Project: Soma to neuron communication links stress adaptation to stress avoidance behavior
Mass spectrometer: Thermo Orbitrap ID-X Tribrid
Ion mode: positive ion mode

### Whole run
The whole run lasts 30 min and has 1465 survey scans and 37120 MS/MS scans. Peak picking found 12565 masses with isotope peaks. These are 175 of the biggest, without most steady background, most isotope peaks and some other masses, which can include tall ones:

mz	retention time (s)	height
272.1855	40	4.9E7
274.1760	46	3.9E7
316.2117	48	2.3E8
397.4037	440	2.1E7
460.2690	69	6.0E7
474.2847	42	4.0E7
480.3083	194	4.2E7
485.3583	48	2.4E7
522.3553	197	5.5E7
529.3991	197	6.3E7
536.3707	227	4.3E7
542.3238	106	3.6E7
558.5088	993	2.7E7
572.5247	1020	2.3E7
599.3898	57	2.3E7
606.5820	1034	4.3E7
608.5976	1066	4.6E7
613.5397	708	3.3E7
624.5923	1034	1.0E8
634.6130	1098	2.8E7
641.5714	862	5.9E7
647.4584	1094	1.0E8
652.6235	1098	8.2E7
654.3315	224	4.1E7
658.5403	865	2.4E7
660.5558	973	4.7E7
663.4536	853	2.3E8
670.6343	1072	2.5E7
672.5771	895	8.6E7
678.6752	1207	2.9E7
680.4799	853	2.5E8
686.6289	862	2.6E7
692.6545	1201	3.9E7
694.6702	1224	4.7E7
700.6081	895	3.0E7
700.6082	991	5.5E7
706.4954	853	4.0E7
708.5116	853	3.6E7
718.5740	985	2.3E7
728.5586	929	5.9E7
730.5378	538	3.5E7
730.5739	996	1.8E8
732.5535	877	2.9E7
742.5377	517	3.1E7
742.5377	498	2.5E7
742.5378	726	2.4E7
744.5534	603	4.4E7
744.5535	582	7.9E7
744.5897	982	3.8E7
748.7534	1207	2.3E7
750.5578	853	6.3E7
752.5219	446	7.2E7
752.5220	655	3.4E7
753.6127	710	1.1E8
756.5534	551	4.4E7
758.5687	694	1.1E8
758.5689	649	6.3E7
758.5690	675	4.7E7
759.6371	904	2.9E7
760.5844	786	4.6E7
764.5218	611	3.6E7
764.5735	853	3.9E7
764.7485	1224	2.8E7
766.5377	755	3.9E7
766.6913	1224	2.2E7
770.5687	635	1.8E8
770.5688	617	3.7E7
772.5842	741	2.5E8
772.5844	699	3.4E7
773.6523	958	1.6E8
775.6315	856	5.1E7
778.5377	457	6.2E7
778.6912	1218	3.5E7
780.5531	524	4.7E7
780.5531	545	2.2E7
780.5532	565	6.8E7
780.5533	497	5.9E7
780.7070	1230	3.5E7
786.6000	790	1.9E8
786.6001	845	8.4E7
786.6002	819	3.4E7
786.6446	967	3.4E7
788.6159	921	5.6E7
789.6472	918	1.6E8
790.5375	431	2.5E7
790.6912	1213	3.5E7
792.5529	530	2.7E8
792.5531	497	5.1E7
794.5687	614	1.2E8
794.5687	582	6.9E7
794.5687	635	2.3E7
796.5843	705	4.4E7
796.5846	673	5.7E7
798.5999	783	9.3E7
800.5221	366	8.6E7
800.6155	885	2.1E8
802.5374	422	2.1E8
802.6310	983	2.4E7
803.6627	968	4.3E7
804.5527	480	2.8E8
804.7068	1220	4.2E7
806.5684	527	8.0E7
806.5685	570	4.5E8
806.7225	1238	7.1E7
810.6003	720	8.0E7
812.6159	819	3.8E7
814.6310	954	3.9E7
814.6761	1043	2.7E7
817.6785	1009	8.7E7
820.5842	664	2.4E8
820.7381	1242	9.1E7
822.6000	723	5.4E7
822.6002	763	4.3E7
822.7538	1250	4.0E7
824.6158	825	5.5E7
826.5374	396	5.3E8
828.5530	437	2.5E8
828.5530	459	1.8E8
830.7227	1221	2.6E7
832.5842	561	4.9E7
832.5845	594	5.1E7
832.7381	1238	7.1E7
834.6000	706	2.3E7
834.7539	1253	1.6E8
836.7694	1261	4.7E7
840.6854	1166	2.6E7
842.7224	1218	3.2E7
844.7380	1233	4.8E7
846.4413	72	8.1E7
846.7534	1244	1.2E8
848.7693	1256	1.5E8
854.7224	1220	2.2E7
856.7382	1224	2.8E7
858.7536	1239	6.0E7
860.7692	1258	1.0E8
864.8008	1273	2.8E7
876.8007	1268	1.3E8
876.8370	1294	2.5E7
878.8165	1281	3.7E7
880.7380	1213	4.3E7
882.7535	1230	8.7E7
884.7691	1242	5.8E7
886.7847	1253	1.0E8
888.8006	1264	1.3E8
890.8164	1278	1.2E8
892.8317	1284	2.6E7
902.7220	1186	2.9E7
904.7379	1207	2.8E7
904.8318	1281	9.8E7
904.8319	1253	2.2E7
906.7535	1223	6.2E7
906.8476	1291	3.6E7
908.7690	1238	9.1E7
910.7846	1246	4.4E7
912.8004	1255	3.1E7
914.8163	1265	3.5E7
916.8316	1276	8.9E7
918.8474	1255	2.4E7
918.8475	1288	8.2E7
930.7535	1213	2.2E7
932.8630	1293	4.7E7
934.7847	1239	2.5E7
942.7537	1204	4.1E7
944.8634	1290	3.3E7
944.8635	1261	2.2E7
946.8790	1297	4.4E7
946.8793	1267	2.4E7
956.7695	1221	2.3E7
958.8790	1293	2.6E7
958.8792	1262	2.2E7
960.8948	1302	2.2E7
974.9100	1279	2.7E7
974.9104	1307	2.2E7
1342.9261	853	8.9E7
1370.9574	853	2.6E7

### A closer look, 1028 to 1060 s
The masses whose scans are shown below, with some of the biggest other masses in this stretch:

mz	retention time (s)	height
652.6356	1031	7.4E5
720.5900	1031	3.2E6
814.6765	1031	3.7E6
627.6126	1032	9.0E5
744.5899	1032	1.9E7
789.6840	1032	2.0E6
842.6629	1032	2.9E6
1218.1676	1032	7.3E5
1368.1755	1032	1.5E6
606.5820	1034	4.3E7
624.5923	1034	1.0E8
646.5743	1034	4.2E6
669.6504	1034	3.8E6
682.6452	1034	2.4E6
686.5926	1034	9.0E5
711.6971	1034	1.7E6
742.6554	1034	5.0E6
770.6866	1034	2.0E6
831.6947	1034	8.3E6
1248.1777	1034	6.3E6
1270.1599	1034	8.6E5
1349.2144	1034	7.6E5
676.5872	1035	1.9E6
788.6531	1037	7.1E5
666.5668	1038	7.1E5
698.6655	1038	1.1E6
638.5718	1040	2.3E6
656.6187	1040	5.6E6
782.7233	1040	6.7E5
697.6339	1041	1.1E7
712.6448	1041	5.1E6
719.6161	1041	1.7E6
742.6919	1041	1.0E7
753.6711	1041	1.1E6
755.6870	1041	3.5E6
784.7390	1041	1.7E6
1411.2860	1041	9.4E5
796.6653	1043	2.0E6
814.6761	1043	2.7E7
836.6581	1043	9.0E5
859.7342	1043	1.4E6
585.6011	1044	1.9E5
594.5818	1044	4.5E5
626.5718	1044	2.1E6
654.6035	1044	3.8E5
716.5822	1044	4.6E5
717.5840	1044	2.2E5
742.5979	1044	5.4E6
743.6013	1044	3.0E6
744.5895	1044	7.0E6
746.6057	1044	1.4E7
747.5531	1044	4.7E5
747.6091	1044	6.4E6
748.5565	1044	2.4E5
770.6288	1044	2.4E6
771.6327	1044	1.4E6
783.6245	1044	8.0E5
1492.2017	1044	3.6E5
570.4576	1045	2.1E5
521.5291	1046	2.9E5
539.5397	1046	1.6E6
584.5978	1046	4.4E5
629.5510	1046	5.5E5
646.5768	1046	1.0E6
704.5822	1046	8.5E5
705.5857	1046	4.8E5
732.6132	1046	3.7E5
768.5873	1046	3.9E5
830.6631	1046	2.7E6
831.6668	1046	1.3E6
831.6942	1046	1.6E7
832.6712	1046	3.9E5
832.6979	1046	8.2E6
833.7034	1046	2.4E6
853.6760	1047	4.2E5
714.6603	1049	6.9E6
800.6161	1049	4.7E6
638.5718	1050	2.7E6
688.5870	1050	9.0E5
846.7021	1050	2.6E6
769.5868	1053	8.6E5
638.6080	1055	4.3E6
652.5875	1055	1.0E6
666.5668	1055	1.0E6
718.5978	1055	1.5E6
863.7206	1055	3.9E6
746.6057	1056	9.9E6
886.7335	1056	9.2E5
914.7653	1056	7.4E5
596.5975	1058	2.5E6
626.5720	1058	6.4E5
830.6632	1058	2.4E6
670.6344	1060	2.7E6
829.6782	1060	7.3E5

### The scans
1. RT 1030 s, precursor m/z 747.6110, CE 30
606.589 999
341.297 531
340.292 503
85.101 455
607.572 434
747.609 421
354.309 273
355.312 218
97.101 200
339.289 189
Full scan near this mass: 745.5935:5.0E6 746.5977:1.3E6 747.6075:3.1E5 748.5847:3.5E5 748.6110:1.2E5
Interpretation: Best ion formula, uncertain: C42H85NO7P+. What was isolated is the M+1 isotope of that ion.

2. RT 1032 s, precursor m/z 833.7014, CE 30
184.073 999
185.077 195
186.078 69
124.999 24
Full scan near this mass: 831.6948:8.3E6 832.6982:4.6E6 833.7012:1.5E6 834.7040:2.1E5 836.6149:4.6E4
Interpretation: A weak lead: SM 42:1;O3, C47H95N2O7P, [M+H]+. What was isolated is the M+2 isotope of that ion.

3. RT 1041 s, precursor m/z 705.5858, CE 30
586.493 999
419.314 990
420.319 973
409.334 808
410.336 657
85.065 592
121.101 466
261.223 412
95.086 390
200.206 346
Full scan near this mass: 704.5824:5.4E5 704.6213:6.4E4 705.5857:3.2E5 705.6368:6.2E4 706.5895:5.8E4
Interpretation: Best ion formula, uncertain: C43H78NO6+.

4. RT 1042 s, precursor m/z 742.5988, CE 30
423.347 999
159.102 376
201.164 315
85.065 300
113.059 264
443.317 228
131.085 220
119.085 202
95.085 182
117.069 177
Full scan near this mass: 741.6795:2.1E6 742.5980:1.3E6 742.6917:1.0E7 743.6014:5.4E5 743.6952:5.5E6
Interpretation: Best ion formula, uncertain: C46H80NO6+. The spectrum may be mixed.
Assigned peaks: 85.065: C5H9O+; 95.085: C7H11+; 113.059: C6H9O2+; 117.069: C9H9+; 119.085: C9H11+; 131.085: C10H11+; 159.102: C8H15O3+; 201.164: C15H21+; 423.347: C26H47O4+

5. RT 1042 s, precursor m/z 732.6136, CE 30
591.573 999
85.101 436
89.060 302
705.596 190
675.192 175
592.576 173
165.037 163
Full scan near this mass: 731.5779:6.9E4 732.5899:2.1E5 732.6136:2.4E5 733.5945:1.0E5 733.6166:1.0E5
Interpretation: Fragments with one fitting formula: 89.060 C4H9O2+, 85.101 C6H13+. Commonly read as 89.060 (polyethylene glycol unit), though other structures fit. Tentative formulas, best first: C45H82NO6+ 0.80. Top candidate: [M+NH4]+ of C45H78O6. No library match.

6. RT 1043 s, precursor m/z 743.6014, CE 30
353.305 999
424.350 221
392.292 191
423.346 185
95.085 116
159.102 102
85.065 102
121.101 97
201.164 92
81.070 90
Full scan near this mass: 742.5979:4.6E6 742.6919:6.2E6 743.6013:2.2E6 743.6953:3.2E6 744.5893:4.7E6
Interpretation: Best ion formula, uncertain: C46H80NO6+. The spectrum may be mixed.

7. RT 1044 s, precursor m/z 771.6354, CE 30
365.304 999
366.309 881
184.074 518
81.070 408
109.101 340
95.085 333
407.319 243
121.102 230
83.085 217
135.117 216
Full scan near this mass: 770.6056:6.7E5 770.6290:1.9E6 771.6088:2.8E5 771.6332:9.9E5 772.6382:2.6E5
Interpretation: SM 39:2;O2, C44H87N2O6P, [M+H]+; sphingomyelin by its class-specific fragments.
Assigned peaks: 81.070: C6H9+; 83.085: C6H11+; 95.085: C7H11+; 109.101: C8H13+; 121.102: C9H13+; 135.117: C10H15+; 365.304: C23H41O3+

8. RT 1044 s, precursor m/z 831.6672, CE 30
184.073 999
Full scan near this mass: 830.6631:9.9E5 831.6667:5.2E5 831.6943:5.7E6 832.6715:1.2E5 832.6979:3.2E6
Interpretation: [M+H]+ of PC 39:1, C47H92NO8P. What was isolated is the M+1 isotope of that ion. The spectrum may be mixed.

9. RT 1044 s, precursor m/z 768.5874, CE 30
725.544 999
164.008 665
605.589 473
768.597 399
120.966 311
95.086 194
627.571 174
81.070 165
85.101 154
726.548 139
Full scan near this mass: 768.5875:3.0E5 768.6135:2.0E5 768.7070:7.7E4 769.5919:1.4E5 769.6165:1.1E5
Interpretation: Ion C42H84NNaO7P+, likely [M+Na]+ of C42H84NO7P; structure open. Likely class: Glycerophospholipids. The spectrum may be mixed.
Assigned peaks: 81.070: C6H9+; 85.101: C6H13+; 95.086: C7H11+; 164.008: C2H8NNaO4P+; 725.544: C40H79NaO7P+ loss of C2H5N

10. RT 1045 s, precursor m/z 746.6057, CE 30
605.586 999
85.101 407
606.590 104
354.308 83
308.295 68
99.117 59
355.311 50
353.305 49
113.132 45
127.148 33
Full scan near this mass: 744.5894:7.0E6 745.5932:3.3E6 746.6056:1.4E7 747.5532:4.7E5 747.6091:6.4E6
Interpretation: The ion is C42H85NO7P+. Likely class: Glycerophospholipids.
Assigned peaks: 85.101: C6H13+; 99.117: C7H15+; 113.132: C8H17+; 308.295: C20H38NO+; 605.586: C40H77O3+ loss of C2H8NO4P

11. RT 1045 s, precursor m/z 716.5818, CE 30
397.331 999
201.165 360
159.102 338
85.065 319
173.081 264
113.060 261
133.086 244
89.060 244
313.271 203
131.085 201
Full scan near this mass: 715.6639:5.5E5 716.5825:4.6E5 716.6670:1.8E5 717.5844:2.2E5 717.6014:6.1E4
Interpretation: Ion C44H78NO6+, likely [M+NH4]+ of C44H74O6; structure open. Likely class: Glycerolipids.
Assigned peaks: 85.065: C5H9O+; 113.060: C6H9O2+; 131.085: C10H11+; 159.102: C8H15O3+; 173.081: C8H13O4+; 397.331: C24H45O4+

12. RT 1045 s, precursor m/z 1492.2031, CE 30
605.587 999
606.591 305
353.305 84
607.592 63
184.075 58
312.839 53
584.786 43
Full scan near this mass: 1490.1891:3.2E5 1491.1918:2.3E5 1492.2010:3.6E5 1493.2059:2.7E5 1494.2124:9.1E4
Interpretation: Best ion formula, uncertain: C84H169N2O14P2+. Another ion of the same compound would help confirm this. Much of the strong signal is not assigned to this ion.

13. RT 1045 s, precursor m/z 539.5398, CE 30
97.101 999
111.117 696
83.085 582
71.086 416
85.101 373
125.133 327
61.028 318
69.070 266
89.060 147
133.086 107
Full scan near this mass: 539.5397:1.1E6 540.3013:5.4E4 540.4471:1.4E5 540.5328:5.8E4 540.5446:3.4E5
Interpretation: Ion C35H71O3+, likely [M+H]+ of C35H70O3; structure open.
Assigned peaks: 61.028: C2H5O2+; 69.070: C5H9+; 71.086: C5H11+; 83.085: C6H11+; 85.101: C6H13+; 97.101: C7H13+; 111.117: C8H15+; 125.133: C9H17+
Structure candidates for C35H70O3 [M+H]+, most likely first: CC(=O)OCCCCCCCCCCCCCCCCCCCCCCCCCCCCCCCCCO (in silico) (15%); none of these (85%)

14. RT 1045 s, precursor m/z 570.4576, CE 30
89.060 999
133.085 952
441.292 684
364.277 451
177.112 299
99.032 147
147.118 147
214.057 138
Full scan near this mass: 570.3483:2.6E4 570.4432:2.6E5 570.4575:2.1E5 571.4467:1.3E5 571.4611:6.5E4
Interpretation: Ion C29H64NO9+, likely [M+NH4]+ of C29H60O9; structure open. Likely class: Organooxygen compounds. This scan alone may not settle the call. The spectrum may be mixed.
Assigned peaks: 89.060: C4H9O2+; 133.085: C6H13O3+; 177.112: C8H17O4+
Structure candidates for C29H60O9 [M+NH4]+, most likely first: CCCCCCCCCCCCCOCCOCCOCCOCCOCCOCCOCCOCCO (29%); CC(C)CCCCCCCCCCOCCOCCOCCOCCOCCOCCOCCOCCO (4%); CCCCCCCCCCCCOCC(C)OCCOCCOCCOCCOCCOCCOCCO (3%); none of these (64%)

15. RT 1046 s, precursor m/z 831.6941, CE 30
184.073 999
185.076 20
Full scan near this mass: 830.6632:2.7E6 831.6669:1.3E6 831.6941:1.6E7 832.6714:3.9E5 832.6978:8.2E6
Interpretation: Ion C47H96N2O7P+, likely [M+H]+ of C47H95N2O7P; structure open.
Assigned peaks: 184.073: C5H15NO4P+

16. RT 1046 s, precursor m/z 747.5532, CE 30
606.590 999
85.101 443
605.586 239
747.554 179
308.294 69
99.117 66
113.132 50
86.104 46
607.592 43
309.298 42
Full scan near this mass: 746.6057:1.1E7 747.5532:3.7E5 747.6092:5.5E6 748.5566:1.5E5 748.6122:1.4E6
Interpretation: Best ion formula, uncertain: C46H76NaO6+. Another ion of the same compound would help confirm this. Much of the strong signal is not assigned to this ion. The spectrum may be mixed.

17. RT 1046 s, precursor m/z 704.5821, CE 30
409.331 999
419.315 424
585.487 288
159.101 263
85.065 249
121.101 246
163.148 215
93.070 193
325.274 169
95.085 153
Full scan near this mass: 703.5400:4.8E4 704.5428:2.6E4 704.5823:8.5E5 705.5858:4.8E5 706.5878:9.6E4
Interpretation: Best ion formula, uncertain: C43H78NO6+.
Assigned peaks: 85.065: C5H9O+; 93.070: C7H9+; 95.085: C7H11+; 121.101: C9H13+; 159.101: C8H15O3+; 163.148: C12H19+; 325.274: C20H37O3+; 409.331: C25H45O4+; 419.315: C26H43O4+; 585.487: C38H65O4+ loss of C5H13NO2

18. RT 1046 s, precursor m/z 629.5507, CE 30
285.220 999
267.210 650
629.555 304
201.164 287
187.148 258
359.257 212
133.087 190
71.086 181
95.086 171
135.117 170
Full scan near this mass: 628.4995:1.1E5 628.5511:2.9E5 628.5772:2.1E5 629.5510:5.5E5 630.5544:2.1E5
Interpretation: Best ion formula, uncertain: C41H73O4+. Another ion of the same compound would help confirm this.
Assigned peaks: 71.086: C5H11+; 95.086: C7H11+; 135.117: C10H15+; 187.148: C14H19+; 267.210: C20H27+; 285.220: C20H29O+; 359.257: C23H35O3+; 629.555: precursor

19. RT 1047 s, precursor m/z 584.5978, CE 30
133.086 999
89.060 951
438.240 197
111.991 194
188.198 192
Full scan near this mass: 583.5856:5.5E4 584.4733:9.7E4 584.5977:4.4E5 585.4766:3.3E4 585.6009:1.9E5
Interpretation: Best ion formula, uncertain: C37H78NO3+. This scan alone may not settle the call.

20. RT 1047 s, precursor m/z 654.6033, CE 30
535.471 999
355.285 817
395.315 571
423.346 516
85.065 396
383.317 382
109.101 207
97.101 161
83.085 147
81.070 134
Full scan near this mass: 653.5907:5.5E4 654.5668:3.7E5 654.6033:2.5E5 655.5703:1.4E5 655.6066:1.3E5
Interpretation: Fragments with one fitting formula: 109.101 C8H13+, 97.101 C7H13+, 85.065 C5H9O+, 83.085 C6H11+, 81.070 C6H9+. No confident formula. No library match. The spectrum may be mixed.

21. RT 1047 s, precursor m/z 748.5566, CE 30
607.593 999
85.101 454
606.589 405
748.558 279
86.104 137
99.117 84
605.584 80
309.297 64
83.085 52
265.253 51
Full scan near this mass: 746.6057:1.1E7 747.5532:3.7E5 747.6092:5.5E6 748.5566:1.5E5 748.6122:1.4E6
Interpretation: Fragments with one fitting formula: 99.117 C7H15+, 85.101 C6H13+, 83.085 C6H11+. No confident formula. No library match. The spectrum may be mixed.

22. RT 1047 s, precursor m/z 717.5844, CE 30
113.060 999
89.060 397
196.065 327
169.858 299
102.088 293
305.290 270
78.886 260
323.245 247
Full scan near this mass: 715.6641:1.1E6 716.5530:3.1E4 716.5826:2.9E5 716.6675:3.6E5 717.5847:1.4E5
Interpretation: Best ion formula, uncertain: C44H78NO6+. What was isolated is the M+1 isotope of that ion.

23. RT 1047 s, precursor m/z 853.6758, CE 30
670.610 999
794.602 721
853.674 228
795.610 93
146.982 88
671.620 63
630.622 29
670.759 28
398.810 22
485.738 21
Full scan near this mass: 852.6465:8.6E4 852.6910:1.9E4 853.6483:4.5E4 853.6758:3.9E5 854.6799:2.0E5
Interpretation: Elutes with scan 15, and together they fit one molecule, C47H95N2O7P, as [M+H]+ there and [M+Na]+ here. [M+Na]+ of SM 42:1;O3, C47H95N2O7P.
Assigned peaks: 146.982: C2H5NaO4P+; 794.602: C44H86NNaO7P+ loss of C3H9N; 853.674: precursor

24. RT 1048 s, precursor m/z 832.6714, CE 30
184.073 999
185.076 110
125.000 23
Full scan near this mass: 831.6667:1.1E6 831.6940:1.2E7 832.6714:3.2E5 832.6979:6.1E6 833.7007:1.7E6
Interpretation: A weak lead: PC 39:1, C47H92NO8P, [M+H]+. What was isolated is the M+2 isotope of that ion. The spectrum may be mixed.

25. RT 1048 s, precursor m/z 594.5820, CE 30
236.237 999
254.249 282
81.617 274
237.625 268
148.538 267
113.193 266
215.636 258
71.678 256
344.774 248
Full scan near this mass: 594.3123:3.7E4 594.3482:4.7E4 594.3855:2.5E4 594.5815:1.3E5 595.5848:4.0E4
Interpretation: The ion is C38H76NO3+. Much of the strong signal is not assigned to this ion. The spectrum may be mixed.

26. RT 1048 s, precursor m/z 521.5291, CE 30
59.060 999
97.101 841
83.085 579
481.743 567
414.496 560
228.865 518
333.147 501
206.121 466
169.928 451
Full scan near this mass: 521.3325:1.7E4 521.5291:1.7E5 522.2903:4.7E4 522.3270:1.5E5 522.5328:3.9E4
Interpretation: Best ion formula, uncertain: C35H69O2+. Another ion of the same compound would help confirm this. Much of the strong signal is not assigned to this ion. The spectrum may be mixed.

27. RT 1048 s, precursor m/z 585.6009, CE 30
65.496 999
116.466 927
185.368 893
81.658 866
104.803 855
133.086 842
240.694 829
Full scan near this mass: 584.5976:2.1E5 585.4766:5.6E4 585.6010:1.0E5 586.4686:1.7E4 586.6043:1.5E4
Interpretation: Best ion formula, uncertain: C37H78NO3+. What was isolated is the M+1 isotope of that ion.

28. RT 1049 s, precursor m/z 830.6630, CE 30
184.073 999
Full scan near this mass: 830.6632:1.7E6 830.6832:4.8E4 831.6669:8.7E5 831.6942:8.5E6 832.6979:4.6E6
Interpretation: The ion is C47H93NO8P+. Likely class: Glycerophospholipids.
Assigned peaks: 184.073: C5H15NO4P+

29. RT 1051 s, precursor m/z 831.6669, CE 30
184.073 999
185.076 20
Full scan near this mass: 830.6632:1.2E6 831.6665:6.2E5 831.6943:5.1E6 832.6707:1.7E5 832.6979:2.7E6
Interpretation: [M+H]+ of PC 39:1, C47H92NO8P. What was isolated is the M+1 isotope of that ion. The spectrum may be mixed.

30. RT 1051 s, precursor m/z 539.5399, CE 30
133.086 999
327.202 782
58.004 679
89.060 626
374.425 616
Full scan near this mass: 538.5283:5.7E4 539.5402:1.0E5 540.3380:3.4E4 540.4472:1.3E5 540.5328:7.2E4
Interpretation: Best ion formula, uncertain: C35H71O3+. This scan alone may not settle the call. The spectrum may be mixed.

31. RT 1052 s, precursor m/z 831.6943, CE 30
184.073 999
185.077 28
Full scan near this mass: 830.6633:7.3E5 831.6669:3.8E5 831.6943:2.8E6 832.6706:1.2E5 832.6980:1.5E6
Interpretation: Appears at about the same time as scan 23, and together they fit one molecule, C47H95N2O7P, as [M+Na]+ there and [M+H]+ here. So this ion is probably C47H96N2O7P+.
Assigned peaks: 184.073: C5H15NO4P+

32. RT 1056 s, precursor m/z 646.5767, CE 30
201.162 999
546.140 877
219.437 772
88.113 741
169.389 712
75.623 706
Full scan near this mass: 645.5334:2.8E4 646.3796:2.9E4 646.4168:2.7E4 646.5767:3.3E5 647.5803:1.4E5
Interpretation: Best ion formula, uncertain: C41H76NO4+. This scan alone may not settle the call. Much of the strong signal is not assigned to this ion.

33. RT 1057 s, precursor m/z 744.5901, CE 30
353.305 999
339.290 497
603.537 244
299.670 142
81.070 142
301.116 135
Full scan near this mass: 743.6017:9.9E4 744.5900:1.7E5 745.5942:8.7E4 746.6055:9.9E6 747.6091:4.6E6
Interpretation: Best ion formula, uncertain: C42H83NO7P+.
Assigned peaks: 81.070: C6H9+; 339.290: C21H39O3+; 353.305: C22H41O3+

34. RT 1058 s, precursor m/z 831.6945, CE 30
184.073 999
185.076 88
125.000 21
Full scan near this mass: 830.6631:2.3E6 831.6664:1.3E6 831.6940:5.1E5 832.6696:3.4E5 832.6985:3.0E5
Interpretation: Appears at about the same time as scan 23, and the two masses fit one molecule, C47H95N2O7P, as [M+Na]+ there and [M+H]+ here. That would make the ion C47H96N2O7P+.
Assigned peaks: 184.073: C5H15NO4P+

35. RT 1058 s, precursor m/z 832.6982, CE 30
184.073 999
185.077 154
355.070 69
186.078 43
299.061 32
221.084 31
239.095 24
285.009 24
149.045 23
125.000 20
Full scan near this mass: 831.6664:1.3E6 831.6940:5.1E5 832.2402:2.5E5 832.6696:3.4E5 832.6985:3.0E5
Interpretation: Reads as siloxane background ion. This scan alone may not settle the call. The spectrum may be mixed.

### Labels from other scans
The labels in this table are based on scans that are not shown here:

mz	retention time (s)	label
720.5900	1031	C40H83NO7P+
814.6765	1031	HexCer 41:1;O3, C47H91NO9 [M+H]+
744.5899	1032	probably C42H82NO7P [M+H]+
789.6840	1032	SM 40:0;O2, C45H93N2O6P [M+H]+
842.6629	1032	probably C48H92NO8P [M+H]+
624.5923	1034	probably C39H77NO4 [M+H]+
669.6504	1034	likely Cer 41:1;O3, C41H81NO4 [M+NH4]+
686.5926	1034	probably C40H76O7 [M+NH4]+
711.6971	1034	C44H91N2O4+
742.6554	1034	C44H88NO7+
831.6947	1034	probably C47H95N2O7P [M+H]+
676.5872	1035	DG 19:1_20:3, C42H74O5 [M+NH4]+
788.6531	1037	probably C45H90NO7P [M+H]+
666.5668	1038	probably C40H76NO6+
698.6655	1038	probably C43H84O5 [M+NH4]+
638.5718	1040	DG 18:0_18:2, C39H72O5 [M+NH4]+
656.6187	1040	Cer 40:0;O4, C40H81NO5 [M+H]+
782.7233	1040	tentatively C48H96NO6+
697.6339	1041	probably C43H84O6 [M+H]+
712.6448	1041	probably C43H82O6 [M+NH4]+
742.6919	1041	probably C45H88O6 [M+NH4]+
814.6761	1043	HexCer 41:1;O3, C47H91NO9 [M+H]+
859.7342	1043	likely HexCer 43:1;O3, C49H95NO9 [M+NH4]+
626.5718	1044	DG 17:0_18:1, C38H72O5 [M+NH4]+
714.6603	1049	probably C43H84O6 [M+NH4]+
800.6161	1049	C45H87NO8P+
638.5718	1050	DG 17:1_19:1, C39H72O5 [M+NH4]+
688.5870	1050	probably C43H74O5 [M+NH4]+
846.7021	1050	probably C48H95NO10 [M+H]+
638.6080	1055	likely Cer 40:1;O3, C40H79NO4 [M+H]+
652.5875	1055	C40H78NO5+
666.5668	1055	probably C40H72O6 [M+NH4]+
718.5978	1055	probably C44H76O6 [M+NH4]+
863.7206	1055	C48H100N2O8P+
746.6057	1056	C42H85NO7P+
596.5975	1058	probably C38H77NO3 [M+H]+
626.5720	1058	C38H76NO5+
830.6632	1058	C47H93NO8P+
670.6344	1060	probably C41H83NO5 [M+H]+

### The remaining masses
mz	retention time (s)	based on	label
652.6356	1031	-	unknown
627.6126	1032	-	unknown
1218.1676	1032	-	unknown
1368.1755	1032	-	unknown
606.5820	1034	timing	probably [M+H-H2O]+ of the molecule that gives 624.5923 (C39H77NO4)
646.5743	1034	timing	probably [M+Na]+ of the molecule that gives 624.5923 (C39H77NO4)
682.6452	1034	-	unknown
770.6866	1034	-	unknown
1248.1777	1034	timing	probably [2M+H]+ of the molecule that gives 624.5923 (C39H77NO4)
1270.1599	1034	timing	probably [2M+Na]+ of the molecule that gives 624.5923 (C39H77NO4)
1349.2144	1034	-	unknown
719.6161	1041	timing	probably [M+Na]+ of the molecule that gives 697.6339 (C43H84O6)
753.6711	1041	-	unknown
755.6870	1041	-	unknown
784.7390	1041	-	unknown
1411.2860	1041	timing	probably [2M+NH4]+ of the molecule that gives 697.6339 (C43H84O6)
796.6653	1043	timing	probably [M+H-H2O]+ of the molecule that gives 814.6761 (HexCer 41:1;O3)
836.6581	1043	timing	probably [M+Na]+ of the molecule that gives 814.6761 (HexCer 41:1;O3)
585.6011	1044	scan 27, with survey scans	probably an isotope peak of 584.5978
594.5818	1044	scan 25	probably C38H76NO3+ (the spectrum may be mixed)
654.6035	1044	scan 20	unknown
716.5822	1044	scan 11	probably C44H74O6 [M+NH4]+
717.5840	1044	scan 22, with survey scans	probably an isotope peak of 716.5822
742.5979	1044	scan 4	tentatively C46H80NO6+ (the spectrum may be mixed)
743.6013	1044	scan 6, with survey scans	probably an isotope peak of 742.5979
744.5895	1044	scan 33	tentatively C42H83NO7P+
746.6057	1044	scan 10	C42H85NO7P+
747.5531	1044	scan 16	tentatively C46H76NaO6+ (the spectrum may be mixed)
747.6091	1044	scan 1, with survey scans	probably an isotope peak of 746.6057
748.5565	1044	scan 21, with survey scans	probably an isotope peak of 747.5531
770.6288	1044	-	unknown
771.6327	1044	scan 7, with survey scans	probably an isotope peak of 770.6288, and not the ion that its scan alone suggests
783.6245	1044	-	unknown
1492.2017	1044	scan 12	tentatively C84H169N2O14P2+ (the spectrum may be mixed)
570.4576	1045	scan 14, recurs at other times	probably C29H60O9 [M+NH4]+ (the spectrum may be mixed) (perhaps background, or a peak's tail)
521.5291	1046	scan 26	tentatively C35H69O2+ (the spectrum may be mixed)
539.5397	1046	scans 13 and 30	probably C35H70O3 [M+H]+
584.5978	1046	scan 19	tentatively C37H78NO3+
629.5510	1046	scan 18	tentatively C41H73O4+
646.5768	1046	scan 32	tentatively C41H76NO4+ (the spectrum may be mixed)
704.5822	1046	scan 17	tentatively C43H78NO6+
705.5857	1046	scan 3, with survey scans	probably an isotope peak of 704.5822
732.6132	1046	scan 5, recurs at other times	unknown (perhaps background, or a peak's tail)
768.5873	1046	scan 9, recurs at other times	probably C42H84NO7P [M+Na]+ (the spectrum may be mixed) (perhaps background, or a peak's tail)
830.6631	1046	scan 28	C47H93NO8P+
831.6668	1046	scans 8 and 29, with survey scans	probably an isotope peak of 830.6631
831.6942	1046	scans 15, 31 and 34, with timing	probably [M+H]+ of the molecule that gives 853.6760 (SM 42:1;O3)
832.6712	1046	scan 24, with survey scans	probably an isotope peak of 830.6631
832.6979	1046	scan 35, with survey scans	probably an isotope peak of 831.6942
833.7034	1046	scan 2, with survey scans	probably an isotope peak of 831.6942
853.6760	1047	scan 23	SM 42:1;O3, C47H95N2O7P [M+Na]+
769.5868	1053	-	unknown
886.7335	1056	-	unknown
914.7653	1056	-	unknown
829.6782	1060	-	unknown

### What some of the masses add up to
- At 1034 s, 5 masses probably come from one molecule, C39H77NO4: 624.5923 [M+H]+, 646.5743 [M+Na]+, 606.5820 [M+H-H2O]+, 1248.1777 [2M+H]+ and 1270.1599 [2M+Na]+.
- At 1041 s, 3 masses probably come from one molecule, C43H84O6: 697.6339 [M+H]+, 719.6161 [M+Na]+ and 1411.2860 [2M+NH4]+.
- At 1043 s, 3 masses probably come from one molecule, HexCer 41:1;O3 (C47H91NO9): 814.6761 [M+H]+, 836.6581 [M+Na]+ and 796.6653 [M+H-H2O]+.
- At 1047 s, 2 masses probably come from one molecule, SM 42:1;O3 (C47H95N2O7P): 853.6760 [M+Na]+ and 831.6942 [M+H]+.